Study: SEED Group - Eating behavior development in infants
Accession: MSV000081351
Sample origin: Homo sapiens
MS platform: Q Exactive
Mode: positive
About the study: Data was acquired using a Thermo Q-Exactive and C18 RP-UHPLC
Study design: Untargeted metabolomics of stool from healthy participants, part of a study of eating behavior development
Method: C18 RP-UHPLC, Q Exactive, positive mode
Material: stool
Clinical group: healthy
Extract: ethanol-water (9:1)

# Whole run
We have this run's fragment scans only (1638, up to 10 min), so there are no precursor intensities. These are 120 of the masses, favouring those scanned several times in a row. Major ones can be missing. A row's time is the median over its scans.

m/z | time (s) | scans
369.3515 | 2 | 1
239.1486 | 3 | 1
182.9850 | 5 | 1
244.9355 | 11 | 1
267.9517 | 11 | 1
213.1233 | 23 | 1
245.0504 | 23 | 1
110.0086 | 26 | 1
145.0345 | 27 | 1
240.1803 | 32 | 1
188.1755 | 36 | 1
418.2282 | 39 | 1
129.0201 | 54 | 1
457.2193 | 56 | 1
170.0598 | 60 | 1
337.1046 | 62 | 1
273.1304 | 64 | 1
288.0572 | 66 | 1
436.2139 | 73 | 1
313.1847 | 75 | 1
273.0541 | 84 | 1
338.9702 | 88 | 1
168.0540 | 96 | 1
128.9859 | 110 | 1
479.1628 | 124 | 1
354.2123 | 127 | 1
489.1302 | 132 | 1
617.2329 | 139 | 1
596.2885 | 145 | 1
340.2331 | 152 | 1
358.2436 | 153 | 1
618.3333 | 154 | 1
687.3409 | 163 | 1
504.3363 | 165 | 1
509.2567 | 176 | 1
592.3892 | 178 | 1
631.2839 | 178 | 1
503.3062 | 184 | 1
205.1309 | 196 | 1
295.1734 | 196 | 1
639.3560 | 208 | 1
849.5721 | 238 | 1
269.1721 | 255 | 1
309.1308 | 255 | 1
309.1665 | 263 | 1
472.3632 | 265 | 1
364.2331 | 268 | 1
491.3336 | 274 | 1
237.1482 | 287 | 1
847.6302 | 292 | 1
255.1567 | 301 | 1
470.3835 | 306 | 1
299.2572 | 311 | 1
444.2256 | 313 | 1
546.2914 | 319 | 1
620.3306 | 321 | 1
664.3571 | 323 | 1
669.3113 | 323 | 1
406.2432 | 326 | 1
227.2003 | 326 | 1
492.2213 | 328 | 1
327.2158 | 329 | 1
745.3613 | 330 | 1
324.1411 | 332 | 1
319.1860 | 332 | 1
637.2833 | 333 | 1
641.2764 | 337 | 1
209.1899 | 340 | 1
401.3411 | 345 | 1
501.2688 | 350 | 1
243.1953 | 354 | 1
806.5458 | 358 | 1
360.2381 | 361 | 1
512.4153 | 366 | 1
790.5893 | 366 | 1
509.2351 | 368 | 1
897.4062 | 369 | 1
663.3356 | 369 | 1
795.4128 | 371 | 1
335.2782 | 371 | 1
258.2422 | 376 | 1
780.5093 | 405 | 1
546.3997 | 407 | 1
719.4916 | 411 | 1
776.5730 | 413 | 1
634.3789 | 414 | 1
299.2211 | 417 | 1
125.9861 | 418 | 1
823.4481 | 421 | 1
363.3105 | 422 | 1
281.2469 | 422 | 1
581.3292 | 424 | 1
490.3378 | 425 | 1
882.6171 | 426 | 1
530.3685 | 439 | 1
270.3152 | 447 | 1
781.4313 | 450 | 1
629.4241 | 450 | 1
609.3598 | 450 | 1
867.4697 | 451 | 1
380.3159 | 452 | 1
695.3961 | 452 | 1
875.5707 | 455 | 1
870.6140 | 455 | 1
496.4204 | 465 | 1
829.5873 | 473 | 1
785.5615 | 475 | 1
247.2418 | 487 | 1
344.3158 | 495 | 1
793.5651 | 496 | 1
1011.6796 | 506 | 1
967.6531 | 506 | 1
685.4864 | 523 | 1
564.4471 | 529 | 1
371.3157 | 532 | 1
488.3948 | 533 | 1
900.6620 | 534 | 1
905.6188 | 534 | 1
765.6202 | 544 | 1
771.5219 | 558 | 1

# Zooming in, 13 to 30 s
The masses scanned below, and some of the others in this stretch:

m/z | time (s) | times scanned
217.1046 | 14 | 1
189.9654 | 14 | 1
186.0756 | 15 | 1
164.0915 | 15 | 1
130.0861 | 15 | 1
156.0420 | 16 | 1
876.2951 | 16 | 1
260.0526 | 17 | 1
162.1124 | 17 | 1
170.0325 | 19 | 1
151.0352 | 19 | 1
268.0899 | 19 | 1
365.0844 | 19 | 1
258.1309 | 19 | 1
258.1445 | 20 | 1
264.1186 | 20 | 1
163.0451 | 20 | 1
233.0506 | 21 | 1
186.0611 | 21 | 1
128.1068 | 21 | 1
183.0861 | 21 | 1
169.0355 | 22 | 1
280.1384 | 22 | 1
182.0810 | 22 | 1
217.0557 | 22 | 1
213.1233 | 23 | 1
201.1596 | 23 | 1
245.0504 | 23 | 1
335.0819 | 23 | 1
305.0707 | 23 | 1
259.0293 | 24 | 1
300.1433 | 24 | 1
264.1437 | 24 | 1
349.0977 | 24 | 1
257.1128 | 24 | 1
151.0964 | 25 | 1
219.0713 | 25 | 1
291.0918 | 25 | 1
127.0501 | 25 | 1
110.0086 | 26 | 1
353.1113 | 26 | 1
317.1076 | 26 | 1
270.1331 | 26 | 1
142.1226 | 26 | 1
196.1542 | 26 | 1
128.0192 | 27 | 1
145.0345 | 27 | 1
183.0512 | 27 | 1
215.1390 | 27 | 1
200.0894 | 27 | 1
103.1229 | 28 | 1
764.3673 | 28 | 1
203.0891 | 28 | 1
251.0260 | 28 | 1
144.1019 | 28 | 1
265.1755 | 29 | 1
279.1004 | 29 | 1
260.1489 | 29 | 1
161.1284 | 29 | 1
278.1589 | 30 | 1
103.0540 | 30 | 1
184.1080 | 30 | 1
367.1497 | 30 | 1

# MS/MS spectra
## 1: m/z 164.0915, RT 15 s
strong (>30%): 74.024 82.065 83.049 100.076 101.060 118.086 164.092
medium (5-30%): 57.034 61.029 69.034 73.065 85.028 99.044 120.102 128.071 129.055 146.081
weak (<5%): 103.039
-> Ion C6H14NO4+, likely [M+H]+ of C6H13NO4; structure open.
Fragment ions:
  m/z 164.092 C6H14NO4+ precursor
  m/z 146.081 C6H12NO3+ (H2O lost)
  m/z 129.055 C6H9O3+ (H2O + NH3 lost)
  m/z 128.071 C6H10NO2+ (2 H2O lost)
  m/z 120.102 C5H14NO2+ (CO2 lost)
  m/z 118.086 C5H12NO2+ (CH2O2 lost)
  m/z 103.039 C4H7O3+ (C2H7NO lost)
  m/z 101.060 C5H9O2+ (CH5NO2 lost)
  m/z 100.076 C5H10NO+ (CH2O2 + H2O lost)
  m/z 99.044 C5H7O2+
  m/z 85.028 C4H5O2+
  m/z 83.049 C5H7O+
  m/z 82.065 C5H8N+
  m/z 74.024 C2H4NO2+ (C4H10O2 lost)
  m/z 73.065 C4H9O+ (C2H5NO3 lost)
  m/z 69.034 C4H5O+
  m/z 61.029 C2H5O2+
  m/z 57.034 C3H5O+

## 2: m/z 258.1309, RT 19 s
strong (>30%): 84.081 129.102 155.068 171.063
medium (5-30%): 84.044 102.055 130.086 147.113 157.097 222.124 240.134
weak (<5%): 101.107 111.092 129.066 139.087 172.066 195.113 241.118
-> Composition C10H21NNaO5+; not identified further. Another ion of the same compound would help confirm this.
Fragment ions:
  m/z 171.063 C6H12NaO4+ (C4H9NO lost)
  m/z 155.068 C6H12NaO3+
  m/z 130.086 C6H12NO2+
  m/z 102.055 C4H8NO2+
  m/z 84.081 C5H10N+
  m/z 84.044 C4H6NO+

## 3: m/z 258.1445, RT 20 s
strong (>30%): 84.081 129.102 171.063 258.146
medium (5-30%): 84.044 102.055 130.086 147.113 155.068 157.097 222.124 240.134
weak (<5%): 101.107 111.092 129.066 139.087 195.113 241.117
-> Composition C11H20N3O4+; not identified further. Likely class: Carboxylic acids and derivatives.
Fragment ions:
  m/z 258.146 C11H20N3O4+ precursor
  m/z 241.117 C11H17N2O4+ (NH3 lost)
  m/z 240.134 C11H18N3O3+ (H2O lost)
  m/z 222.124 C11H16N3O2+ (2 H2O lost)
  m/z 195.113 C10H15N2O2+ (CH5NO2 lost)
  m/z 157.097 C7H13N2O2+
  m/z 147.113 C6H15N2O2+
  m/z 130.086 C6H12NO2+
  m/z 129.102 C6H13N2O+
  m/z 102.055 C4H8NO2+
  m/z 101.107 C5H13N2+
  m/z 84.081 C5H10N+
  m/z 84.044 C4H6NO+

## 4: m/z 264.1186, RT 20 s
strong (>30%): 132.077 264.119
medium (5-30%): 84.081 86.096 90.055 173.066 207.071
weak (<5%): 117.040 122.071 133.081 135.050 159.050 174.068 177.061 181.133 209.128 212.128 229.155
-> Composition C9H18N3O6+; not identified further. Another ion of the same compound would help confirm this.
Fragment ions:
  m/z 264.119 C9H18N3O6+ precursor
  m/z 132.077 C4H10N3O2+
  m/z 90.055 C3H8NO2+
  m/z 86.096 C5H12N+
  m/z 84.081 C5H10N+

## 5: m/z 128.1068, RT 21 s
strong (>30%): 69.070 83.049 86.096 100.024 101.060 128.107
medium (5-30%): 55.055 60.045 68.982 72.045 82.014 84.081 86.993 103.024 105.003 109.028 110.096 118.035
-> Composition C7H14NO+; not identified further.
Fragment ions:
  m/z 128.107 C7H14NO+ precursor
  m/z 110.096 C7H12N+ (H2O lost)
  m/z 86.096 C5H12N+ (C2H2O lost)
  m/z 84.081 C5H10N+ (C2H4O lost)
  m/z 83.049 C5H7O+ (C2H7N lost)
  m/z 72.045 C3H6NO+ (C4H8 lost)
  m/z 69.070 C5H9+ (C2H5NO lost)
  m/z 60.045 C2H6NO+ (C5H8 lost)
  m/z 55.055 C4H7+ (C3H7NO lost)

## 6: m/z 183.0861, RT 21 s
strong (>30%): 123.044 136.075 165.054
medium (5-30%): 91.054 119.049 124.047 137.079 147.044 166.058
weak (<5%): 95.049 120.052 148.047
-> Composition C6H15O6+; not identified further. Another ion of the same compound would help confirm this. Much of the strong signal is not assigned to this ion.

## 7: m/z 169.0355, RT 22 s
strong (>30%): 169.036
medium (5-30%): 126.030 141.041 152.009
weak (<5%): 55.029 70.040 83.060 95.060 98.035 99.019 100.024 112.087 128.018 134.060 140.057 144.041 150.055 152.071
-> C5H4N4O3, [M+H]+: Uric acid or an isomer (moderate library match). O=c1[nH]c(=O)c2[nH]c(=O)[nH]c2[nH]1.
Fragment ions:
  m/z 169.036 C5H5N4O3+ precursor
  m/z 141.041 C4H5N4O2+ (CO lost)
  m/z 126.030 C4H4N3O2+ (HNCO lost)
  m/z 99.019 C3H3N2O2+ (C2H2N2O lost)
  m/z 98.035 C3H4N3O+ (C2HNO2 lost)

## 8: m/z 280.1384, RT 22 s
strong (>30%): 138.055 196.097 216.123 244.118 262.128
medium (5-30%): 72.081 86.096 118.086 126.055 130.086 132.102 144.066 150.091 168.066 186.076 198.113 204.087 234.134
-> Ion C11H22NO7+, likely [M+H]+ of C11H21NO7; structure open. Likely class: Carboxylic acids and derivatives.
Chance of each structure for C11H21NO7 [M+H]+:
  N-(1-Deoxy-1-fructosyl)valine, CC(C)C(NCC1(O)OC(CO)C(O)C1O)C(=O)O, p=0.15
  CC(C)C(NCC(=O)C(O)C(O)C(O)CO)C(=O)O, p=0.08
  N-(1-deoxy-fructopyranos-1-yl)-valine betaine, CC(C)C(NCC1(O)OCC(O)C(O)C1O)C(=O)O, p=0.07
  something else, p=0.70
Fragment ions:
  m/z 262.128 C11H20NO6+ (H2O lost)
  m/z 244.118 C11H18NO5+ (2 H2O lost)
  m/z 234.134 C10H20NO5+ (CH2O2 lost)
  m/z 216.123 C10H18NO4+ (CH2O2 + H2O lost)
  m/z 204.087 C8H14NO5+ (C3H8O2 lost)
  m/z 198.113 C10H16NO3+
  m/z 196.097 C10H14NO3+
  m/z 186.076 C8H12NO4+
  m/z 168.066 C8H10NO3+
  m/z 150.091 C9H12NO+
  m/z 144.066 C6H10NO3+
  m/z 138.055 C7H8NO2+
  m/z 132.102 C6H14NO2+
  m/z 130.086 C6H12NO2+
  m/z 126.055 C6H8NO2+
  m/z 118.086 C5H12NO2+
  m/z 86.096 C5H12N+
  m/z 72.081 C4H10N+

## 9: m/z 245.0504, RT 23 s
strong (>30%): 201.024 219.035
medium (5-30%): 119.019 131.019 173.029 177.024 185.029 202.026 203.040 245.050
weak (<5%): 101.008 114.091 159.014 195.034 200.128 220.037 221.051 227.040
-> Neutral losses: C2H2O to 203.040. Tentative formulas, best first: C10H14ClN2OS+ 0.68; C9H14N2O2PS+ 0.11. If right, neutral C10H13ClN2OS, [M+H]+. Under C10H14ClN2OS+: assigned ions: 227.040 C10H12ClN2S+, 219.035 C8H12ClN2OS+, 203.040 C8H12ClN2S+, 201.024 C8H10ClN2S+, 177.024 C6H10ClN2S+. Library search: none.

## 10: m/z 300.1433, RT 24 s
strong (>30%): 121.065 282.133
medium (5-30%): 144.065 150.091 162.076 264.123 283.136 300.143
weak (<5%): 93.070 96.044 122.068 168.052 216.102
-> Ion C14H22NO6+, likely [M+H]+ of C14H21NO6; structure open.
Chance of each structure for C14H21NO6 [M+H]+:
  Oc1ccc(CCNCC2(O)OCC(O)C(O)C2O)cc1 (in silico), p=0.06
  OCC1OC(O)(CNCCc2ccc(O)cc2)C(O)C1O (in silico), p=0.05
  something else, p=0.89
Fragment ions:
  m/z 300.143 C14H22NO6+ precursor
  m/z 282.133 C14H20NO5+ (H2O lost)
  m/z 264.123 C14H18NO4+ (2 H2O lost)
  m/z 162.076 C6H12NO4+
  m/z 150.091 C9H12NO+
  m/z 144.065 C6H10NO3+
  m/z 121.065 C8H9O+
  m/z 96.044 C5H6NO+

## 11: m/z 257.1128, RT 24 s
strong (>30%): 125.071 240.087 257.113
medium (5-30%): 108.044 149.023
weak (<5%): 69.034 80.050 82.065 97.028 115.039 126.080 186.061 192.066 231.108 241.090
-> Tentatively 1-(beta-Ribofuranosyl)-1,4-dihydronicotinamide, NC(=O)C1=CN(C2OC(CO)C(O)C2O)C=CC1 (C11H16N2O5, [M+H]+).
Chance of each structure for C11H16N2O5 [M+H]+:
  1-(beta-Ribofuranosyl)-1,4-dihydronicotinamide, NC(=O)C1=CN(C2OC(CO)C(O)C2O)C=CC1, p=0.58
  NC(=O)C1=CN(C2(O)COC(CO)C2O)C=CC1, p=0.03
  something else, p=0.39
Fragment ions:
  m/z 257.113 C11H17N2O5+ precursor
  m/z 240.087 C11H14NO5+ (NH3 lost)
  m/z 149.023 C8H5O3+
  m/z 125.071 C6H9N2O+
  m/z 108.044 C6H6NO+
  m/z 97.028 C5H5O2+
  m/z 82.065 C5H8N+

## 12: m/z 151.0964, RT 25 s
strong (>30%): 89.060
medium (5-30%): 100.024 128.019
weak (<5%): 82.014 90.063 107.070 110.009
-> Tentatively Triethylene glycol, OCCOCCOCCO (C6H14O4, [M+H]+). Likely class: Organooxygen compounds.
Chance of each structure for C6H14O4 [M+H]+:
  Triethylene glycol, OCCOCCOCCO, p=0.59
  something else, p=0.41
Fragment ions:
  m/z 89.060 C4H9O2+ (C2H6O2 lost)

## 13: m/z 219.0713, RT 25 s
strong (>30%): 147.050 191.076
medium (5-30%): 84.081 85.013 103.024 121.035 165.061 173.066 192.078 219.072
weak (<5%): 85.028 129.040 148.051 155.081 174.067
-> Neutral losses: CO to 191.076, CH2O2 to 173.066. No formula scored well. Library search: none.

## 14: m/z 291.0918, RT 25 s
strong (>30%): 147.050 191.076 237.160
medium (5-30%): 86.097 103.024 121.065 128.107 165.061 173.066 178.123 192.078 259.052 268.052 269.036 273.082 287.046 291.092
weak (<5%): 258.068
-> Neutral losses: H2O to 273.082. Low-mass fragments fit 86.097 C5H12N+. No formula scored well. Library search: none.

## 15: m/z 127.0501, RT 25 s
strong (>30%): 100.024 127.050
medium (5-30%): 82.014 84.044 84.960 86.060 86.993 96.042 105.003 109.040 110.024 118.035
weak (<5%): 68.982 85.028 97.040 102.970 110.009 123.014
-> [M+H]+ of C5H6N2O2, probably Thymine, Cc1cnc(O)nc1O.

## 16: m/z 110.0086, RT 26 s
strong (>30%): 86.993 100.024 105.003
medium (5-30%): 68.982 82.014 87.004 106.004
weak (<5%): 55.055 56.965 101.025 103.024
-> Likely magnesium adduct ion: MgC3H4NO2+.

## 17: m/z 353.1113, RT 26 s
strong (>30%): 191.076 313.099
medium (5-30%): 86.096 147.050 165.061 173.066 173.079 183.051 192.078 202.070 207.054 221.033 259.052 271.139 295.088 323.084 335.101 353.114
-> Neutral losses: H2O to 335.101, C6H10O4 to 207.054. Low-mass fragments fit 86.096 C5H12N+. No formula scored well. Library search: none.

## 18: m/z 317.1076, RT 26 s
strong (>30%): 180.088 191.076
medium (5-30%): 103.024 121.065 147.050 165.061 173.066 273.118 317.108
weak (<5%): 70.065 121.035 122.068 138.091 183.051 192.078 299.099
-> Neutral losses: CO2 to 273.118. No formula scored well. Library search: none.

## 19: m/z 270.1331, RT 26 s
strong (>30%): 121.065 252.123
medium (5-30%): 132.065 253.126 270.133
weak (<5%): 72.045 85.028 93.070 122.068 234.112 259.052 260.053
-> Ion C13H20NO5+, likely [M+H]+ of C13H19NO5; structure open.
Fragment ions:
  m/z 270.133 C13H20NO5+ precursor
  m/z 252.123 C13H18NO4+ (H2O lost)
  m/z 132.065 C5H10NO3+
  m/z 121.065 C8H9O+

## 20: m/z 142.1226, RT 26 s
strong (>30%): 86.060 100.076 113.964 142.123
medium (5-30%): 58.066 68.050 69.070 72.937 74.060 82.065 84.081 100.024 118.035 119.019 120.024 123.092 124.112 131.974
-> Composition C8H16NO+; not identified further.
Fragment ions:
  m/z 142.123 C8H16NO+ precursor
  m/z 124.112 C8H14N+ (H2O lost)
  m/z 100.076 C5H10NO+ (C3H6 lost)
  m/z 86.060 C4H8NO+ (C4H8 lost)
  m/z 84.081 C5H10N+ (C3H6O lost)
  m/z 82.065 C5H8N+ (C3H8O lost)
  m/z 74.060 C3H8NO+ (C5H8 lost)
  m/z 69.070 C5H9+ (C3H7NO lost)
  m/z 68.050 C4H6N+ (C4H10O lost)
  m/z 58.066 C3H8N+ (C5H8O lost)

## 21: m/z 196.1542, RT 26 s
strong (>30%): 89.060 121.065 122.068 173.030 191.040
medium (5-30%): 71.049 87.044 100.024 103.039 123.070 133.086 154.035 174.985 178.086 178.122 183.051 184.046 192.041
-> Composition C8H22NO4+; not identified further. A better scan would help confirm this. Much of the strong signal is not assigned to this ion.

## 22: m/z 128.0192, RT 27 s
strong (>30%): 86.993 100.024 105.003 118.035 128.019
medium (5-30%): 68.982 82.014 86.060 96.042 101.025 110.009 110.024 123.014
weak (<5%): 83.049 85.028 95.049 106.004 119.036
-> Likely magnesium adduct ion: MgC3H6NO3+.

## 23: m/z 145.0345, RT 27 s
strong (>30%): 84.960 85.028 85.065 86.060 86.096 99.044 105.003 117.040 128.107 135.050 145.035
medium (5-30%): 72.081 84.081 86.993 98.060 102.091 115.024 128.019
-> Neutral losses: CO to 117.040, CH2O to 115.024. No formula scored well. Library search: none.

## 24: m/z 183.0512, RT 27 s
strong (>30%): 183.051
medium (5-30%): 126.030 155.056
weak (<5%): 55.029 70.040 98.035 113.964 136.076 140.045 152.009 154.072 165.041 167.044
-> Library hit: 1-methyluric acid; C6H6N4O3; [M+H]+; Cn1c(=O)[nH]c2[nH]c(=O)[nH]c2c1=O.
Fragment ions:
  m/z 183.051 C6H7N4O3+ precursor
  m/z 155.056 C5H7N4O2+ (CO lost)
  m/z 140.045 C5H6N3O2+ (HNCO lost)
  m/z 126.030 C4H4N3O2+ (C2H3NO lost)
  m/z 98.035 C3H4N3O+ (C3H3NO2 lost)

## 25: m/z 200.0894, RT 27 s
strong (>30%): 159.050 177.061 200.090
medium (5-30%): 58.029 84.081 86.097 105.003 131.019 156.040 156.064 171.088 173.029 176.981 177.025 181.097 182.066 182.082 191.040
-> Tentative composition C7H15NNaO4+. Another ion of the same compound would help confirm this.

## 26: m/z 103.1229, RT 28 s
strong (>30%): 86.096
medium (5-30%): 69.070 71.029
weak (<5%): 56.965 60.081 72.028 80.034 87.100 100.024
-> [M+H]+ of C5H14N2, probably Cadaverine, NCCCCCN. A better scan would help confirm this.
Chance of each structure for C5H14N2 [M+H]+:
  Cadaverine, NCCCCCN, p=0.85
  something else, p=0.15
Fragment ions:
  m/z 86.096 C5H12N+ (NH3 lost)

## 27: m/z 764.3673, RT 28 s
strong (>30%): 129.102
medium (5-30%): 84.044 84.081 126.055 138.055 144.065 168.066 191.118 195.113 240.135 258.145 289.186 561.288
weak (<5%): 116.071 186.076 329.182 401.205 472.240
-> Low-mass fragments fit 168.066 C8H10NO3+, 144.065 C6H10NO3+, 138.055 C7H8NO2+, 129.102 C6H13N2O+, 126.055 C6H8NO2+, 84.081 C5H10N+, 84.044 C4H6NO+. Possible markers: 84.081 (lysine or pipecolate immonium). No formula scored well. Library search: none.

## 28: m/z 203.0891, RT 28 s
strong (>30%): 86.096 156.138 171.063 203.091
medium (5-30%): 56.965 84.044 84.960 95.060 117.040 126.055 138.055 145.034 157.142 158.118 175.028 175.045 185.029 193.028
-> Neutral losses: CH4O to 171.063. Low-mass fragments fit 126.055 C6H8NO2+, 95.060 C5H7N2+, 84.044 C4H6NO+. No formula scored well. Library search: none.

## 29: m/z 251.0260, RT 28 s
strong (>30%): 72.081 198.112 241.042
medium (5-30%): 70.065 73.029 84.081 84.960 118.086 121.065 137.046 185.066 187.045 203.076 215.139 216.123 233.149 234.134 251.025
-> Low-mass fragments fit 73.029 C3H5O2+. No formula scored well. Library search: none.

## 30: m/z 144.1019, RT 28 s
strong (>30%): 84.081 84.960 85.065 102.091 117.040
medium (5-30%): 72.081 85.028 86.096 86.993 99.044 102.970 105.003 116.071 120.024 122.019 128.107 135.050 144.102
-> Composition C7H14NO2+; not identified further.
Fragment ions:
  m/z 144.102 C7H14NO2+ precursor
  m/z 116.071 C5H10NO2+ (C2H4 lost)
  m/z 102.091 C5H12NO+ (C2H2O lost)
  m/z 99.044 C5H7O2+ (C2H7N lost)
  m/z 86.096 C5H12N+ (C2H2O2 lost)
  m/z 85.065 C5H9O+ (C2H5NO lost)
  m/z 85.028 C4H5O2+ (C3H9N lost)
  m/z 84.081 C5H10N+ (C2H4O2 lost)
  m/z 72.081 C4H10N+ (C3H4O2 lost)

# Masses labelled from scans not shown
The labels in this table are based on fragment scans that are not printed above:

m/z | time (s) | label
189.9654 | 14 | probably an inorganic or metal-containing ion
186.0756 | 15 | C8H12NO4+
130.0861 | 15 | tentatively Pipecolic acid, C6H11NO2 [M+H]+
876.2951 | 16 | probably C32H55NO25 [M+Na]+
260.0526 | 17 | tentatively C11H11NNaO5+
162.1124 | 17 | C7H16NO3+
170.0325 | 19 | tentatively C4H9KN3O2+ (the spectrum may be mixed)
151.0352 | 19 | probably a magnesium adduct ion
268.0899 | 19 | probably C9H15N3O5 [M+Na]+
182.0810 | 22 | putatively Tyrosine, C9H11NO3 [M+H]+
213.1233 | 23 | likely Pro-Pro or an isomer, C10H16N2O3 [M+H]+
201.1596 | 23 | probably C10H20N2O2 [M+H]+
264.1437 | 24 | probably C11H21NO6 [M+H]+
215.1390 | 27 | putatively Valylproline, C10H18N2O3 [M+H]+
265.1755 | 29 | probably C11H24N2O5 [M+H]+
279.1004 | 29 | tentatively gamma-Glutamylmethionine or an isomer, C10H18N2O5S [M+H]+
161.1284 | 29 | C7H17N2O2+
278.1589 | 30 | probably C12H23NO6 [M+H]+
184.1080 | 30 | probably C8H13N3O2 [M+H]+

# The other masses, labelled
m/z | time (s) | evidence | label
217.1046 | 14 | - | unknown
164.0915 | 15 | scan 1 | probably C6H13NO4 [M+H]+
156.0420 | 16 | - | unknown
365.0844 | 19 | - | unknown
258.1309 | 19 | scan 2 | probably C10H21NNaO5+
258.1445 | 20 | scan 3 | C11H20N3O4+
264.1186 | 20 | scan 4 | probably C9H18N3O6+
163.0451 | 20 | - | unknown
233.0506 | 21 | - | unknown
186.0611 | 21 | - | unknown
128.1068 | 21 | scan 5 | C7H14NO+
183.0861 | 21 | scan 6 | probably C6H15O6+ (the spectrum may be mixed)
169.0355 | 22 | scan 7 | tentatively Uric acid or an isomer, C5H4N4O3 [M+H]+
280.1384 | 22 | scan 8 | probably C11H21NO7 [M+H]+
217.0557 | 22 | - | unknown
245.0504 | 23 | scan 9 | unknown
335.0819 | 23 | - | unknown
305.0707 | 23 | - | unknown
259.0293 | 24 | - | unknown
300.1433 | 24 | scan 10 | probably C14H21NO6 [M+H]+
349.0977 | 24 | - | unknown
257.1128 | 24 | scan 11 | tentatively 1-(beta-Ribofuranosyl)-1,4-dihydronicotinamide, C11H16N2O5 [M+H]+
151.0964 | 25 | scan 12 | tentatively Triethylene glycol, C6H14O4 [M+H]+, usually a lab contaminant
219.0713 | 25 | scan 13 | unknown
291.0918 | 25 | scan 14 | unknown
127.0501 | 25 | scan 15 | likely Thymine, C5H6N2O2 [M+H]+
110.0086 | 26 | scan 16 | probably a magnesium adduct ion
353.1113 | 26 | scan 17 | unknown
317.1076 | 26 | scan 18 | unknown
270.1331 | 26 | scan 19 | probably C13H19NO5 [M+H]+
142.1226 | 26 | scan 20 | C8H16NO+
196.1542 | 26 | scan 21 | probably C8H22NO4+ (the spectrum may be mixed)
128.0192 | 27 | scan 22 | probably a magnesium adduct ion
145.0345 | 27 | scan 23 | unknown
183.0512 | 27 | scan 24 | putatively 1-methyluric acid, C6H6N4O3 [M+H]+
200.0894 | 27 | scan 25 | tentatively C7H15NNaO4+
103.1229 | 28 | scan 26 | likely Cadaverine, C5H14N2 [M+H]+
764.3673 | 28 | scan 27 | unknown
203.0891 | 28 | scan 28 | unknown
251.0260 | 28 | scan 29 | unknown
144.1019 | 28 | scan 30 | C7H14NO2+
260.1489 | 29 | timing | probably [M+H-H2O]+ of the molecule that gives 278.1589 (C12H23NO6)
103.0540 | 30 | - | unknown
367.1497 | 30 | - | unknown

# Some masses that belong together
- At 30 s, 2 masses probably come from one molecule, C12H23NO6: 278.1589 [M+H]+ and 260.1489 [M+H-H2O]+.